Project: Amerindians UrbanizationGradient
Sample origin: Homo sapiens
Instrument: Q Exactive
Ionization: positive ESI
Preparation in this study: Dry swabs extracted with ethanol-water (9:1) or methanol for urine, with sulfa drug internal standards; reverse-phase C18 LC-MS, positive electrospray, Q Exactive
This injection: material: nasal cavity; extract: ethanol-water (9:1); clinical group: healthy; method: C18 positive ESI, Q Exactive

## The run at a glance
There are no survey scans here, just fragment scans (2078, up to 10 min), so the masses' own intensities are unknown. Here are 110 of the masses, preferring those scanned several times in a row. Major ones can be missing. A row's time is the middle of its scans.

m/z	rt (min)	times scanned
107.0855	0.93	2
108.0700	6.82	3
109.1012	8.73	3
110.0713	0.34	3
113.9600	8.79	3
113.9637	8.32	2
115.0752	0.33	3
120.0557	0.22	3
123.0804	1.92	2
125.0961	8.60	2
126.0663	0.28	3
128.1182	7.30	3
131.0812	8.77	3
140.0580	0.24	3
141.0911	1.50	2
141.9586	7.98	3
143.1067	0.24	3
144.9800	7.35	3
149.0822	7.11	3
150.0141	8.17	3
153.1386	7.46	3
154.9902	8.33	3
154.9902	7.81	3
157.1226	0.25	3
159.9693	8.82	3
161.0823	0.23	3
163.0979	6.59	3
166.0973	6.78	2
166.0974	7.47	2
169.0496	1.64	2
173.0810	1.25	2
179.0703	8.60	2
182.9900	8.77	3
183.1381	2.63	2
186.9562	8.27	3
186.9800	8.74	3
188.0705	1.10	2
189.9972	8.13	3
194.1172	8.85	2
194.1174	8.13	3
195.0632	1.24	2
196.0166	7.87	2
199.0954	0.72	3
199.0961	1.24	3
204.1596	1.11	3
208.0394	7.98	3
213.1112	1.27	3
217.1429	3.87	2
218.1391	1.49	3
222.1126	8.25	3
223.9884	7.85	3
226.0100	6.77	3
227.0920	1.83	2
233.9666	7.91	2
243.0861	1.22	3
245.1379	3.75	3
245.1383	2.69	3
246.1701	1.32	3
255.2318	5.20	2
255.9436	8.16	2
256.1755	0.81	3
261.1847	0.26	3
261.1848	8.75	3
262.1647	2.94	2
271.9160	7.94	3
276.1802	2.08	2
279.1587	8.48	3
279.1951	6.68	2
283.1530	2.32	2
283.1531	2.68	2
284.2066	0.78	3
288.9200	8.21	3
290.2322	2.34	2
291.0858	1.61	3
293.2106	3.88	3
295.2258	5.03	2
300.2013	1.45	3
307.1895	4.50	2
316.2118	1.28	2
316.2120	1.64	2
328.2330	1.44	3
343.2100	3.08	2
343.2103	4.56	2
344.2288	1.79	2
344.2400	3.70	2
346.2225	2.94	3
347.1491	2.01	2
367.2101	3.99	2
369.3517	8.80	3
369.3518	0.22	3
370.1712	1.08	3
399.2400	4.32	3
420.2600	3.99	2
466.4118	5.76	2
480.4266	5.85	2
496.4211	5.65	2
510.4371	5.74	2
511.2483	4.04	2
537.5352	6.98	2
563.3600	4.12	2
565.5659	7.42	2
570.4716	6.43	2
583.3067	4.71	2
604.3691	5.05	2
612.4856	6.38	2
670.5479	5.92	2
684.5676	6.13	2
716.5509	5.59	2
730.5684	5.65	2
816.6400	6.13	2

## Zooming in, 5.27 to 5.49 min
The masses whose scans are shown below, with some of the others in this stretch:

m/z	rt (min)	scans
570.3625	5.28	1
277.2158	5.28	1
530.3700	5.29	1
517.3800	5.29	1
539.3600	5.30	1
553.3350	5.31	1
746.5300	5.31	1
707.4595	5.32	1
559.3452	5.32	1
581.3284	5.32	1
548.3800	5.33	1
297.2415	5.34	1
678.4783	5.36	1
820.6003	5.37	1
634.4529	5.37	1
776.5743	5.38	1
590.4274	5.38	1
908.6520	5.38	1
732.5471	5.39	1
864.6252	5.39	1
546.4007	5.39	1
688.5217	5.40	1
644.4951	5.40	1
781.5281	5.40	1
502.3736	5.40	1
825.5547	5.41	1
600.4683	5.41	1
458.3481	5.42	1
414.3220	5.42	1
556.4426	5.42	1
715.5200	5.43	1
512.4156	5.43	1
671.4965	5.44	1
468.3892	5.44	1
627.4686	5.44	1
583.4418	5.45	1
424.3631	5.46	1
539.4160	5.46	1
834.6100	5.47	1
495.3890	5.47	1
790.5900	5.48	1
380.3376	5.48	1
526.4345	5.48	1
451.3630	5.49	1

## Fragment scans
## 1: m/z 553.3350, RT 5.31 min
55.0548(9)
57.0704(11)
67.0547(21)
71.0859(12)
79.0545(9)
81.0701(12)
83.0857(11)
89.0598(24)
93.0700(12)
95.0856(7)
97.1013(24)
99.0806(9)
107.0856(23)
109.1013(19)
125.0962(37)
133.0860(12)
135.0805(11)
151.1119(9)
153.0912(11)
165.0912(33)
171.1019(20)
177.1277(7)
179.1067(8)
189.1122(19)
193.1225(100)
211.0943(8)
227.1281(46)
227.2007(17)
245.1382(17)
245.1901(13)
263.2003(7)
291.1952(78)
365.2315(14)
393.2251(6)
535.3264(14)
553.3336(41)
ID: Tentative composition C28H50NaO9+.
Peaks: 553.3336 C28H50NaO9+ (precursor); 535.3264 C28H48NaO8+ (H2O lost); 393.2251 C20H34NaO6+; 263.2003 C17H27O2+; 245.1901 C17H25O+; 245.1382 C12H21O5+; 227.2007 C14H27O2+; 227.1281 C12H19O4+; 211.0943 C9H16NaO4+; 193.1225 C12H17O2+; 189.1122 C9H17O4+; 179.1067 C11H15O2+; 177.1277 C12H17O+; 171.1019 C9H15O3+; 165.0912 C10H13O2+; 153.0912 C9H13O2+; 151.1119 C10H15O+; 135.0805 C9H11O+; 133.0860 C6H13O3+; 109.1013 C8H13+; 107.0856 C8H11+; 99.0806 C6H11O+; 97.1013 C7H13+; 95.0856 C7H11+; 93.0700 C7H9+; 89.0598 C4H9O2+; 83.0857 C6H11+; 81.0701 C6H9+; 79.0545 C6H7+; 71.0859 C5H11+; 67.0547 C5H7+; 57.0704 C4H9+; 55.0548 C4H7+

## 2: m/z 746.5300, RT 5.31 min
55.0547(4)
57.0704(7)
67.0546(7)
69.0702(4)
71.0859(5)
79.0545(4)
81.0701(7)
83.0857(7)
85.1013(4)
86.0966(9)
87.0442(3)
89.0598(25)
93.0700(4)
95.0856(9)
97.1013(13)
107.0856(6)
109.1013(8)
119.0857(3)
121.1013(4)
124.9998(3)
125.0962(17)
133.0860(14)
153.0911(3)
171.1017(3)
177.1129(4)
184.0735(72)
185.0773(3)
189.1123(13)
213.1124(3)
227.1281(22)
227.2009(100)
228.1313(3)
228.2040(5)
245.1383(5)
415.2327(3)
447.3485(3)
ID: By mass alone: 109.1013 C8H13+, 107.0856 C8H11+, 97.1013 C7H13+, 95.0856 C7H11+, 89.0598 C4H9O2+, 86.0966 C5H12N+, 83.0857 C6H11+, 81.0701 C6H9+, 71.0859 C5H11+, 67.0546 C5H7+, 57.0704 C4H9+. Possible markers: 89.0598 (polyethylene glycol unit). Ranked ion formulas (unconfirmed): C40H77NO9P+ 0.17.

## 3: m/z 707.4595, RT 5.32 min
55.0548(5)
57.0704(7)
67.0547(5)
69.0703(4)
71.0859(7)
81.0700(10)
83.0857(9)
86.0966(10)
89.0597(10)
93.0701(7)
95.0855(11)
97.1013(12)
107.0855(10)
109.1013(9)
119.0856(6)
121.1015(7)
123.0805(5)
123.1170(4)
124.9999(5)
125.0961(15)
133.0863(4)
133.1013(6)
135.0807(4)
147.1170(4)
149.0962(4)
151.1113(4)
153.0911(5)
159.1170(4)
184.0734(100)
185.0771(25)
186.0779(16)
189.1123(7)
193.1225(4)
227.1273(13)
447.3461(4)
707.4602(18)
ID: By mass alone: 133.1013 C10H13+, 119.0856 C9H11+, 109.1013 C8H13+, 107.0855 C8H11+, 97.1013 C7H13+, 95.0855 C7H11+, 93.0701 C7H9+, 89.0597 C4H9O2+, 86.0966 C5H12N+, 83.0857 C6H11+, 81.0700 C6H9+, 71.0859 C5H11+, 57.0704 C4H9+.

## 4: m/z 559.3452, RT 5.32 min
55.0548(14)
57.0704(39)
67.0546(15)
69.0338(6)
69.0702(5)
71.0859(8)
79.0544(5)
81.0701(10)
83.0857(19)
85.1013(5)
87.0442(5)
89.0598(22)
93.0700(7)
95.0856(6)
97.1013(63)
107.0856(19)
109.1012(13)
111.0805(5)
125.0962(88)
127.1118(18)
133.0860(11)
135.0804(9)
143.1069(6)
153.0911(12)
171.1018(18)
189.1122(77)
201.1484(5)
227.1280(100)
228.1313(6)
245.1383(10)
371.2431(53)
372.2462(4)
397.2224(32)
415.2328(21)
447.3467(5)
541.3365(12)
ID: Tentative composition C29H51O10+.
Peaks: 541.3365 C29H49O9+ (H2O lost); 447.3467 C28H47O4+; 415.2328 C21H35O8+; 397.2224 C21H33O7+; 371.2431 C20H35O6+; 245.1383 C12H21O5+; 227.1280 C12H19O4+; 201.1484 C11H21O3+; 189.1122 C9H17O4+; 171.1018 C9H15O3+; 153.0911 C9H13O2+; 143.1069 C8H15O2+; 135.0804 C9H11O+; 133.0860 C6H13O3+; 127.1118 C8H15O+; 111.0805 C7H11O+; 109.1012 C8H13+; 107.0856 C8H11+; 97.1013 C7H13+; 95.0856 C7H11+; 93.0700 C7H9+; 89.0598 C4H9O2+; 87.0442 C4H7O2+; 85.1013 C6H13+; 83.0857 C6H11+; 81.0701 C6H9+; 79.0544 C6H7+; 71.0859 C5H11+; 69.0702 C5H9+; 69.0338 C4H5O+; 67.0546 C5H7+; 57.0704 C4H9+; 55.0548 C4H7+

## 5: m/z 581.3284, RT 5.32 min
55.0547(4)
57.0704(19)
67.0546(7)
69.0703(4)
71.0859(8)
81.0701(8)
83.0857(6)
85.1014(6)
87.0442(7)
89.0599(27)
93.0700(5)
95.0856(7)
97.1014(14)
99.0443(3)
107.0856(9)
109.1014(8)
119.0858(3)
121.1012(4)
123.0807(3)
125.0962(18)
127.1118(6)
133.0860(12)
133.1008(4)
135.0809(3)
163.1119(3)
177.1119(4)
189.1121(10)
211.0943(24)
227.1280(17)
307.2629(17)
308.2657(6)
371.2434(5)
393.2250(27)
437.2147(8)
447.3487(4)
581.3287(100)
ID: Tentative composition C29H50NaO10+.
Peaks: 581.3287 C29H50NaO10+ (precursor); 437.2147 C21H34NaO8+; 371.2434 C20H35O6+; 227.1280 C12H19O4+; 211.0943 C9H16NaO4+; 189.1121 C9H17O4+; 177.1119 C8H17O4+; 163.1119 C11H15O+; 135.0809 C9H11O+; 133.1008 C10H13+; 133.0860 C6H13O3+; 127.1118 C8H15O+; 119.0858 C9H11+; 109.1014 C8H13+; 107.0856 C8H11+; 99.0443 C5H7O2+; 97.1014 C7H13+; 95.0856 C7H11+; 93.0700 C7H9+; 89.0599 C4H9O2+; 87.0442 C4H7O2+; 85.1014 C6H13+; 83.0857 C6H11+; 81.0701 C6H9+; 71.0859 C5H11+; 69.0703 C5H9+; 67.0546 C5H7+; 57.0704 C4H9+; 55.0547 C4H7+

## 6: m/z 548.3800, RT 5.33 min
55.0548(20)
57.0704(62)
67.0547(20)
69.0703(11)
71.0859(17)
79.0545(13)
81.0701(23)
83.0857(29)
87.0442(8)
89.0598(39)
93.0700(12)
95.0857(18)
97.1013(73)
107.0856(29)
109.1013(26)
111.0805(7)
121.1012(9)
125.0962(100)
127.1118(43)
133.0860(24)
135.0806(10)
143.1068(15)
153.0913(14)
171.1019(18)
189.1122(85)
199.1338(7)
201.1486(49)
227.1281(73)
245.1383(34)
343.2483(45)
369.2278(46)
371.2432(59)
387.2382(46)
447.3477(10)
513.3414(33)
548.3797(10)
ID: Tentative composition C28H54NO9+.
Peaks: 548.3797 C28H54NO9+ (precursor); 513.3414 C28H49O8+ (H2O + NH3 lost); 387.2382 C20H35O7+; 371.2432 C20H35O6+; 343.2483 C19H35O5+; 245.1383 C12H21O5+; 227.1281 C12H19O4+; 201.1486 C11H21O3+; 199.1338 C11H19O3+; 189.1122 C9H17O4+; 171.1019 C9H15O3+; 153.0913 C9H13O2+; 143.1068 C8H15O2+; 135.0806 C9H11O+; 133.0860 C6H13O3+; 127.1118 C8H15O+; 111.0805 C7H11O+; 109.1013 C8H13+; 107.0856 C8H11+; 97.1013 C7H13+; 95.0857 C7H11+; 93.0700 C7H9+; 89.0598 C4H9O2+; 87.0442 C4H7O2+; 83.0857 C6H11+; 81.0701 C6H9+; 79.0545 C6H7+; 71.0859 C5H11+; 69.0703 C5H9+; 67.0547 C5H7+; 57.0704 C4H9+; 55.0548 C4H7+

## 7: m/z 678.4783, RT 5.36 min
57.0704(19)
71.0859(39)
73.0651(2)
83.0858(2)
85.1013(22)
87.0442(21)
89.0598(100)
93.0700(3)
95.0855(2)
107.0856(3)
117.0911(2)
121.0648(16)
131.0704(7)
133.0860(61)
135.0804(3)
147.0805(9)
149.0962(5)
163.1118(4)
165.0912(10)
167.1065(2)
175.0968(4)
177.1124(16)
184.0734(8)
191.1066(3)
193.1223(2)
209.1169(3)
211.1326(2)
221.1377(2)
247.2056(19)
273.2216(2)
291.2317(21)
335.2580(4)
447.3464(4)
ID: Tentatively CCCCCCCCCc1ccc(OCCOCCOCCOCCOCCOCCOCCOCCOCCOCCO)cc1 or a related isomer (C35H64O11, [M+NH4]+). Estimated probability 0.52.
Peaks: 291.2317 C19H31O2+; 247.2056 C17H27O+; 177.1124 C8H17O4+; 175.0968 C8H15O4+; 165.0912 C10H13O2+; 149.0962 C10H13O+; 147.0805 C10H11O+; 133.0860 C6H13O3+; 131.0704 C6H11O3+; 121.0648 C8H9O+; 89.0598 C4H9O2+; 87.0442 C4H7O2+; 85.1013 C6H13+; 71.0859 C5H11+; 57.0704 C4H9+
Ranked candidates for C35H64O11 [M+NH4]+: CCCCCCCCCc1ccc(OCCOCCOCCOCCOCCOCCOCCOCCOCCOCCO)cc1: 17%; CCCCCCC(C)(C)c1ccc(OCCOCCOCCOCCOCCOCCOCCOCCOCCOCCO)cc1: 14%; CC(C)CC(C)CC(C)c1ccc(OCCOCCOCCOCCOCCOCCOCCOCCOCCOCCO)cc1: 6%; none of these: 63%

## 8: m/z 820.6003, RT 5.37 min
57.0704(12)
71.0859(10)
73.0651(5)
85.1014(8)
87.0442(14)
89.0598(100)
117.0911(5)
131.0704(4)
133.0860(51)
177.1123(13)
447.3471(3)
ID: Likely formula C40H82O15 ([M+NH4]+, ion C40H86NO15+). Estimated probability 0.88.
Peaks: 177.1123 C8H17O4+; 133.0860 C6H13O3+; 117.0911 C6H13O2+; 89.0598 C4H9O2+; 87.0442 C4H7O2+; 85.1014 C6H13+; 73.0651 C4H9O+; 71.0859 C5H11+; 57.0704 C4H9+
Ranked candidates for C40H82O15 [M+NH4]+: CCCCCCCCCCCCOCCOCCOCCOCCOCCOCCOCCOCCOCCOCCOCCOCCOCCOCCO: 42%; none of these: 58%

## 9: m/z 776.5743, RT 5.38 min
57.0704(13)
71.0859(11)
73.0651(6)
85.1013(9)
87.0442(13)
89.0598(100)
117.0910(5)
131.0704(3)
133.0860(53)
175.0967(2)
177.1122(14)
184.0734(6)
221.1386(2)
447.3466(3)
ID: Likely formula C38H78O14 ([M+NH4]+, ion C38H82NO14+). Estimated probability 0.85. Likely class: Organooxygen compounds.
Peaks: 177.1122 C8H17O4+; 133.0860 C6H13O3+; 117.0910 C6H13O2+; 89.0598 C4H9O2+; 87.0442 C4H7O2+; 85.1013 C6H13+; 73.0651 C4H9O+; 71.0859 C5H11+; 57.0704 C4H9+

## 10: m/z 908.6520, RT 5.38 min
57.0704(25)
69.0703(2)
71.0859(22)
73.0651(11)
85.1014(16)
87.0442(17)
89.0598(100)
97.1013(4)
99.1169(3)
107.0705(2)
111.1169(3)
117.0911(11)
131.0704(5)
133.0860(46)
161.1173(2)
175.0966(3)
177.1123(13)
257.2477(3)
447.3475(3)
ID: Tentatively CCCCCCCCCCCCOCCOCCOCCOCCOCCOCCOCCOCCOCCOCCOCCOCCOCCOCCOCCOCCO or a related isomer (C44H90O17, [M+NH4]+). Estimated probability 0.51.
Peaks: 177.1123 C8H17O4+; 133.0860 C6H13O3+; 131.0704 C6H11O3+; 117.0911 C6H13O2+; 89.0598 C4H9O2+; 87.0442 C4H7O2+; 85.1014 C6H13+; 73.0651 C4H9O+; 71.0859 C5H11+; 57.0704 C4H9+
Ranked candidates for C44H90O17 [M+NH4]+: CCCCCCCCCCCCOCCOCCOCCOCCOCCOCCOCCOCCOCCOCCOCCOCCOCCOCCOCCOCCO: 25%; none of these: 75%

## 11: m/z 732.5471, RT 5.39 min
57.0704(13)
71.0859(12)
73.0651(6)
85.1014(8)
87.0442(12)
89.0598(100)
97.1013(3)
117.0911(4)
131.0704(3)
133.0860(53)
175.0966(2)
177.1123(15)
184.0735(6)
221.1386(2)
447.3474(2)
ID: Tentatively CCCCCCCCCCCCOCCOCCOCCOCCOCCOCCOCCOCCOCCOCCOCCOCCO or a related isomer (C36H74O13, [M+NH4]+). Estimated probability 0.53. Likely class: Organooxygen compounds.
Peaks: 177.1123 C8H17O4+; 133.0860 C6H13O3+; 117.0911 C6H13O2+; 89.0598 C4H9O2+; 87.0442 C4H7O2+; 85.1014 C6H13+; 73.0651 C4H9O+; 71.0859 C5H11+; 57.0704 C4H9+

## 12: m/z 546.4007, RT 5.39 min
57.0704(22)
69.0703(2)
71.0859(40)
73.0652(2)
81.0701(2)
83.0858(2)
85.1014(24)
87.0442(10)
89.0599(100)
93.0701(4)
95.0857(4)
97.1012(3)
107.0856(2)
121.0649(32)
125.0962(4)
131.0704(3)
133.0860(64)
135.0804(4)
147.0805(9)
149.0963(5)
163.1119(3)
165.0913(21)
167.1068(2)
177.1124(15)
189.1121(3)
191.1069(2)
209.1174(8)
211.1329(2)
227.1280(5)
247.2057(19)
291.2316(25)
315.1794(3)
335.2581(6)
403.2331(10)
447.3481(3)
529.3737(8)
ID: Tentatively CCCCCCCCCc1ccc(OCCOCCOCCOCCOCCOCCOCCO)cc1 or a related isomer (C29H52O8, [M+NH4]+). Estimated probability 0.52. Likely class: Benzene and substituted derivatives.
Peaks: 529.3737 C29H53O8+ (NH3 lost); 403.2331 C20H35O8+; 291.2316 C19H31O2+; 247.2057 C17H27O+; 227.1280 C12H19O4+; 209.1174 C12H17O3+; 165.0913 C10H13O2+; 149.0963 C10H13O+; 147.0805 C10H11O+; 121.0649 C8H9O+; 93.0701 C7H9+; 87.0442 C4H7O2+; 85.1014 C6H13+; 71.0859 C5H11+; 57.0704 C4H9+
Ranked candidates for C29H52O8 [M+NH4]+: CCCCCCCCCc1ccc(OCCOCCOCCOCCOCCOCCOCCO)cc1: 22%; CCCCCCC(C)(C)c1ccc(OCCOCCOCCOCCOCCOCCOCCO)cc1: 18%; none of these: 60%

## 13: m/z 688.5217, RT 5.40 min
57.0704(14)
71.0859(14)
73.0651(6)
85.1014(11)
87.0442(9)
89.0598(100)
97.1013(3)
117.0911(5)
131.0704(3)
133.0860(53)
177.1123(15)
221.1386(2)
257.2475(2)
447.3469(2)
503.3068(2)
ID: Tentatively CCCCCCCCCCCCOCCOCCOCCOCCOCCOCCOCCOCCOCCOCCOCCO or a related isomer (C34H70O12, [M+NH4]+). Estimated probability 0.57. Likely class: Organooxygen compounds.
Peaks: 177.1123 C8H17O4+; 133.0860 C6H13O3+; 117.0911 C6H13O2+; 89.0598 C4H9O2+; 87.0442 C4H7O2+; 85.1014 C6H13+; 73.0651 C4H9O+; 71.0859 C5H11+; 57.0704 C4H9+

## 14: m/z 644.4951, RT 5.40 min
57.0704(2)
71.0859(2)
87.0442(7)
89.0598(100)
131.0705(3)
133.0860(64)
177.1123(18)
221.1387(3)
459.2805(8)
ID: Likely formula C32H66O11 ([M+NH4]+, ion C32H70NO11+). Estimated probability 0.90.
Peaks: 459.2805 C20H43O11+; 177.1123 C8H17O4+; 133.0860 C6H13O3+; 89.0598 C4H9O2+; 87.0442 C4H7O2+
Ranked candidates for C32H66O11 [M+NH4]+: CCCCCCCCCCCCOCCOCCOCCOCCOCCOCCOCCOCCOCCOCCO: 37%; CC(C)CC(C)CC(CC(C)C)OCCOCCOCCOCCOCCOCCOCCOCCOCCOCCO: 6%; CCCCCCCCCCC(C)OCCOCCOCCOCCOCCOCCOCCOCCOCCOCCO (in silico): 4%; none of these: 53%

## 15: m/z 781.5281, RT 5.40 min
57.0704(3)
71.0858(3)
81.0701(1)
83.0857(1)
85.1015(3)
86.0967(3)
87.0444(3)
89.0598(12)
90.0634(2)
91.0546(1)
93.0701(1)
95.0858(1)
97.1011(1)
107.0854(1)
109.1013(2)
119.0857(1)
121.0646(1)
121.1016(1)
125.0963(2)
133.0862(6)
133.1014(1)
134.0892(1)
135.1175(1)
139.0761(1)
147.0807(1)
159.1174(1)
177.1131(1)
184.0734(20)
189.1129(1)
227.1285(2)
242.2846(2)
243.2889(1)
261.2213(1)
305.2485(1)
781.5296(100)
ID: Comes out with scan 9, and together they fit one molecule, C38H78O14, as [M+NH4]+ there and [M+Na]+ here. Going by this scan only: By mass alone: 133.1014 C10H13+, 109.1013 C8H13+, 97.1011 C7H13+, 89.0598 C4H9O2+, 87.0444 C4H7O2+, 86.0967 C5H12N+, 85.1015 C6H13+, 71.0858 C5H11+, 57.0704 C4H9+. Possible markers: 89.0598 (polyethylene glycol unit).

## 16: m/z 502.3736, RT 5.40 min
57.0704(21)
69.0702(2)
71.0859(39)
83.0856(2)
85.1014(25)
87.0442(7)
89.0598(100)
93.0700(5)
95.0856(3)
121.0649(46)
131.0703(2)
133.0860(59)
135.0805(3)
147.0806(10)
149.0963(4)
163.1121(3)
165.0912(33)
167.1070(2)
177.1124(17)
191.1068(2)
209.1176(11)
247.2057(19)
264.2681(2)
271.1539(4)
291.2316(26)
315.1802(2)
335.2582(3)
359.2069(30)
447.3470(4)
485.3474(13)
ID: Likely formula C27H48O7 ([M+NH4]+, ion C27H52NO7+). Estimated probability 0.98. Likely class: Benzene and substituted derivatives.
Peaks: 485.3474 C27H49O7+ (NH3 lost); 359.2069 C18H31O7+; 247.2057 C17H27O+; 209.1176 C12H17O3+; 165.0912 C10H13O2+; 149.0963 C10H13O+; 147.0806 C10H11O+; 121.0649 C8H9O+; 93.0700 C7H9+; 87.0442 C4H7O2+; 85.1014 C6H13+; 71.0859 C5H11+; 57.0704 C4H9+
Ranked candidates for C27H48O7 [M+NH4]+: CCCCCCC(C)(C)c1ccc(OCCOCCOCCOCCOCCOCCO)cc1: 21%; CCCCCCCCCc1ccc(OCCOCCOCCOCCOCCOCCO)cc1: 14%; none of these: 65%

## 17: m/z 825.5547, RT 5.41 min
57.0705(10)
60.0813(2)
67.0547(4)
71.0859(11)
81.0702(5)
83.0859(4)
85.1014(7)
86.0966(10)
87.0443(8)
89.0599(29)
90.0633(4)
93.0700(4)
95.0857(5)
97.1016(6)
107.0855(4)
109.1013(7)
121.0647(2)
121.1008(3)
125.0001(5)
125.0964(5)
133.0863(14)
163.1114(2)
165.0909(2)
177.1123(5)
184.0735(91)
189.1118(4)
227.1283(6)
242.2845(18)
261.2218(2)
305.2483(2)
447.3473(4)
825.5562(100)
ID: Comes out with scan 8, and the two masses fit one molecule, C40H82O15, as [M+NH4]+ there and [M+Na]+ here. From this scan alone: By mass alone: 109.1013 C8H13+, 97.1016 C7H13+, 95.0857 C7H11+, 89.0599 C4H9O2+, 87.0443 C4H7O2+, 86.0966 C5H12N+, 85.1014 C6H13+, 81.0702 C6H9+, 71.0859 C5H11+, 57.0705 C4H9+. Possible markers: 89.0599 (polyethylene glycol unit).

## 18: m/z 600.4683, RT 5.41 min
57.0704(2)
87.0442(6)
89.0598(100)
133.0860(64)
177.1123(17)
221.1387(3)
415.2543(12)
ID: [M+NH4]+ of C30H62O10; probably Polidocanol, CCCCCCCCCCCCOCCOCCOCCOCCOCCOCCOCCOCCOCCO or a near isomer. Estimated probability 0.86. Likely class: Organooxygen compounds.
Peaks: 415.2543 C18H39O10+; 177.1123 C8H17O4+; 133.0860 C6H13O3+; 89.0598 C4H9O2+; 87.0442 C4H7O2+

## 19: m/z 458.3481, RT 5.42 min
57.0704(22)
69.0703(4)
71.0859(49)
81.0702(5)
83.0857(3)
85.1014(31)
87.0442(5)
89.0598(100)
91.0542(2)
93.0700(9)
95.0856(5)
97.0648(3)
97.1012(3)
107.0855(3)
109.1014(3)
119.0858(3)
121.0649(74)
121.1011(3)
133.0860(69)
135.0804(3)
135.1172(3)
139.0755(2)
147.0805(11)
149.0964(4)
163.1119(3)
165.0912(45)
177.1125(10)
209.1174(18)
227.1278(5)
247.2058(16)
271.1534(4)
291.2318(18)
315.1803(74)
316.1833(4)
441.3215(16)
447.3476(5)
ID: Likely formula C25H44O6 ([M+NH4]+, ion C25H48NO6+). Estimated probability 0.98. Likely class: Benzene and substituted derivatives.
Peaks: 441.3215 C25H45O6+ (NH3 lost); 315.1803 C16H27O6+; 247.2058 C17H27O+; 227.1278 C12H19O4+; 209.1174 C12H17O3+; 165.0912 C10H13O2+; 149.0964 C10H13O+; 147.0805 C10H11O+; 121.0649 C8H9O+; 95.0856 C7H11+; 93.0700 C7H9+; 87.0442 C4H7O2+; 85.1014 C6H13+; 81.0702 C6H9+; 71.0859 C5H11+; 57.0704 C4H9+
Ranked candidates for C25H44O6 [M+NH4]+: CCCCCCC(C)(C)c1ccc(OCCOCCOCCOCCOCCO)cc1: 28%; CCCCCCCCCc1ccc(OCCOCCOCCOCCOCCO)cc1: 14%; none of these: 58%

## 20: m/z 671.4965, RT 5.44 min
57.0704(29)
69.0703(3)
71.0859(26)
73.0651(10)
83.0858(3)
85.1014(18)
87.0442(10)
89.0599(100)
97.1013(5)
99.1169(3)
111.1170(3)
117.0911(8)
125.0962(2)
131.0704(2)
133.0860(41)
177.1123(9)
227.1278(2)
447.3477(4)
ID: Elutes with scan 13, and the two masses fit one molecule, C34H70O12, as [M+NH4]+ there and [M+H]+ here. Tentatively CCCCCCCCCCCCOCCOCCOCCOCCOCCOCCOCCOCCOCCOCCOCCO or a related isomer (C34H70O12, [M+H]+). Estimated probability 0.52. Likely class: Organooxygen compounds.
Peaks: 177.1123 C8H17O4+; 133.0860 C6H13O3+; 117.0911 C6H13O2+; 97.1013 C7H13+; 89.0599 C4H9O2+; 87.0442 C4H7O2+; 85.1014 C6H13+; 73.0651 C4H9O+; 71.0859 C5H11+; 57.0704 C4H9+

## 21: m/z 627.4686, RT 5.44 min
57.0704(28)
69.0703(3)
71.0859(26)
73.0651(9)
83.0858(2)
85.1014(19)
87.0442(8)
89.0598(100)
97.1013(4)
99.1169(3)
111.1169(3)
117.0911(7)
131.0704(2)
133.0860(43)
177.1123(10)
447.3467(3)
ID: Comes out with scan 14, and together they fit one molecule, C32H66O11, as [M+NH4]+ there and [M+H]+ here. Tentatively CCCCCCCCCCCCOCCOCCOCCOCCOCCOCCOCCOCCOCCOCCO or a related isomer (C32H66O11, [M+H]+). Estimated probability 0.54. Likely class: Organooxygen compounds.
Peaks: 177.1123 C8H17O4+; 133.0860 C6H13O3+; 117.0911 C6H13O2+; 89.0598 C4H9O2+; 87.0442 C4H7O2+; 85.1014 C6H13+; 73.0651 C4H9O+; 71.0859 C5H11+; 57.0704 C4H9+

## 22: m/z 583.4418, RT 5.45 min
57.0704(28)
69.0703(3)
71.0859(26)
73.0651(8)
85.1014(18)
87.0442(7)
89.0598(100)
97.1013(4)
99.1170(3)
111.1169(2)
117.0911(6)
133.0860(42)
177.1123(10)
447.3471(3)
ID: Elutes with scan 18, and the two masses fit one molecule, C30H62O10, as [M+NH4]+ there and [M+H]+ here. [M+H]+ of C30H62O10; probably Polidocanol, CCCCCCCCCCCCOCCOCCOCCOCCOCCOCCOCCOCCOCCO or a near isomer. Estimated probability 0.87. Likely class: Organooxygen compounds.
Peaks: 177.1123 C8H17O4+; 133.0860 C6H13O3+; 117.0911 C6H13O2+; 89.0598 C4H9O2+; 87.0442 C4H7O2+; 85.1014 C6H13+; 73.0651 C4H9O+; 71.0859 C5H11+; 57.0704 C4H9+

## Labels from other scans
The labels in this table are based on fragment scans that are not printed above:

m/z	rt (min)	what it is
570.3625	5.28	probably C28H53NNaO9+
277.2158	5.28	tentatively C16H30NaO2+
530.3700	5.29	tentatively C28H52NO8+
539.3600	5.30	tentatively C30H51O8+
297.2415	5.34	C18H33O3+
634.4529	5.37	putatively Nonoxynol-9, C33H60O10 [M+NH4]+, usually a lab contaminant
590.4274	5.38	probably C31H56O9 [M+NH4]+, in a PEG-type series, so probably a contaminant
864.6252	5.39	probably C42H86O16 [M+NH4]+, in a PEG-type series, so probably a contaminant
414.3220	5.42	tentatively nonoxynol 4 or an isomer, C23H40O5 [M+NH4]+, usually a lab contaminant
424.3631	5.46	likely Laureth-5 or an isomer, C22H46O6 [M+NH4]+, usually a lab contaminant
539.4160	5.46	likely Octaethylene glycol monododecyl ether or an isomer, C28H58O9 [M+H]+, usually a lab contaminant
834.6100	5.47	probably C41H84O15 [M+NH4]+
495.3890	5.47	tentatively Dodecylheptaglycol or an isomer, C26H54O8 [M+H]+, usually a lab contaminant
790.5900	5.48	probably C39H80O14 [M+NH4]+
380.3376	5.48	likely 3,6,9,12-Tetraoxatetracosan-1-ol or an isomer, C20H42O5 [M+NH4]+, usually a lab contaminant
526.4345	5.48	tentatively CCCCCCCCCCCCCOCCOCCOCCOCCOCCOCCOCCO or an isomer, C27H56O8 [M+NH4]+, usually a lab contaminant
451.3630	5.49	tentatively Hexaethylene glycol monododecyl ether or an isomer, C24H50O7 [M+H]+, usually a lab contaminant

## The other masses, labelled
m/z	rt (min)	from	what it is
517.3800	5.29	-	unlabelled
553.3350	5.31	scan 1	tentatively C28H50NaO9+
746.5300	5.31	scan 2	unlabelled
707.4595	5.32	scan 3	unlabelled
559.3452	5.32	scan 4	tentatively C29H51O10+
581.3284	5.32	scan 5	tentatively C29H50NaO10+
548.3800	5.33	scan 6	tentatively C28H54NO9+
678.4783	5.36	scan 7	tentatively CCCCCCCCCc1ccc(OCCOCCOCCOCCOCCOCCOCCOCCOCCOCCO)cc1 or an isomer, C35H64O11 [M+NH4]+, usually a lab contaminant
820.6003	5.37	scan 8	probably C40H82O15 [M+NH4]+, in a PEG-type series, so probably a contaminant
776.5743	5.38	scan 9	probably C38H78O14 [M+NH4]+, in a PEG-type series, so probably a contaminant
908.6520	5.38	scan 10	tentatively CCCCCCCCCCCCOCCOCCOCCOCCOCCOCCOCCOCCOCCOCCOCCOCCOCCOCCOCCOCCO or an isomer, C44H90O17 [M+NH4]+, usually a lab contaminant
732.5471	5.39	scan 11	tentatively CCCCCCCCCCCCOCCOCCOCCOCCOCCOCCOCCOCCOCCOCCOCCOCCO or an isomer, C36H74O13 [M+NH4]+, usually a lab contaminant
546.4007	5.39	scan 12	tentatively CCCCCCCCCc1ccc(OCCOCCOCCOCCOCCOCCOCCO)cc1 or an isomer, C29H52O8 [M+NH4]+, usually a lab contaminant
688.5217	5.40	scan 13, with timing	probably [M+NH4]+ of the molecule that gives 671.4965 (C34H70O12), usually a lab contaminant
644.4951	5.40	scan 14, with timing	probably [M+NH4]+ of the molecule that gives 627.4686 (tentatively CCCCCCCCCCCCOCCOCCOCCOCCOCCOCCOCCOCCOCCOCCO or an isomer), usually a lab contaminant
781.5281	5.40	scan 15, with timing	probably [M+Na]+ of the molecule that gives 776.5743 (C38H78O14), in a PEG-type series, so probably a contaminant
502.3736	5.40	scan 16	probably C27H48O7 [M+NH4]+, in a PEG-type series, so probably a contaminant
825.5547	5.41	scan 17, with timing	probably [M+Na]+ of the molecule that gives 820.6003 (C40H82O15), in a PEG-type series, so probably a contaminant
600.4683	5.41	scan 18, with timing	probably [M+NH4]+ of the molecule that gives 583.4418 (likely Polidocanol or an isomer), usually a lab contaminant
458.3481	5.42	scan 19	probably C25H44O6 [M+NH4]+, in a PEG-type series, so probably a contaminant
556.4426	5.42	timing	probably [M+NH4]+ of the molecule that gives 539.4160 (likely Octaethylene glycol monododecyl ether or an isomer), usually a lab contaminant
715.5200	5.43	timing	probably [M+H]+ of the molecule that gives 732.5471 (C36H74O13), usually a lab contaminant
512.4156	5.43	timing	probably [M+NH4]+ of the molecule that gives 495.3890 (tentatively Dodecylheptaglycol or an isomer), usually a lab contaminant
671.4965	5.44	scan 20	tentatively CCCCCCCCCCCCOCCOCCOCCOCCOCCOCCOCCOCCOCCOCCOCCO or an isomer, C34H70O12 [M+H]+, usually a lab contaminant
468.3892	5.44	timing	probably [M+NH4]+ of the molecule that gives 451.3630 (tentatively Hexaethylene glycol monododecyl ether or an isomer), usually a lab contaminant
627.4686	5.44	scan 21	tentatively CCCCCCCCCCCCOCCOCCOCCOCCOCCOCCOCCOCCOCCOCCO or an isomer, C32H66O11 [M+H]+, usually a lab contaminant
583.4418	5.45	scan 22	likely Polidocanol or an isomer, C30H62O10 [M+H]+, usually a lab contaminant

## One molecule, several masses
- At 5.37 min, 2 masses probably come from one molecule, C40H82O15, in a PEG-type series, so probably a contaminant: 820.6003 [M+NH4]+ and 825.5547 [M+Na]+.
- At 5.38 min, 2 masses probably come from one molecule, C38H78O14, in a PEG-type series, so probably a contaminant: 776.5743 [M+NH4]+ and 781.5281 [M+Na]+.
- At 5.39 min, 2 masses probably come from one molecule, tentatively CCCCCCCCCCCCOCCOCCOCCOCCOCCOCCOCCOCCOCCOCCOCCOCCO or an isomer (C36H74O13), usually a lab contaminant: 732.5471 [M+NH4]+ and 715.5200 [M+H]+.
- At 5.44 min, 2 masses probably come from one molecule, tentatively CCCCCCCCCCCCOCCOCCOCCOCCOCCOCCOCCOCCOCCOCCOCCO or an isomer (C34H70O12), usually a lab contaminant: 671.4965 [M+H]+ and 688.5217 [M+NH4]+.
- At 5.44 min, 2 masses probably come from one molecule, tentatively CCCCCCCCCCCCOCCOCCOCCOCCOCCOCCOCCOCCOCCOCCO or an isomer (C32H66O11), usually a lab contaminant: 627.4686 [M+H]+ and 644.4951 [M+NH4]+.
- At 5.45 min, 2 masses probably come from one molecule, likely Polidocanol or an isomer (C30H62O10), usually a lab contaminant: 583.4418 [M+H]+ and 600.4683 [M+NH4]+.
- At 5.46 min, 2 masses probably come from one molecule, likely Octaethylene glycol monododecyl ether or an isomer (C28H58O9), usually a lab contaminant: 539.4160 [M+H]+ and 556.4426 [M+NH4]+.
- At 5.47 min, 2 masses probably come from one molecule, tentatively Dodecylheptaglycol or an isomer (C26H54O8), usually a lab contaminant: 495.3890 [M+H]+ and 512.4156 [M+NH4]+.
- At 5.49 min, 2 masses probably come from one molecule, tentatively Hexaethylene glycol monododecyl ether or an isomer (C24H50O7), usually a lab contaminant: 451.3630 [M+H]+ and 468.3892 [M+NH4]+.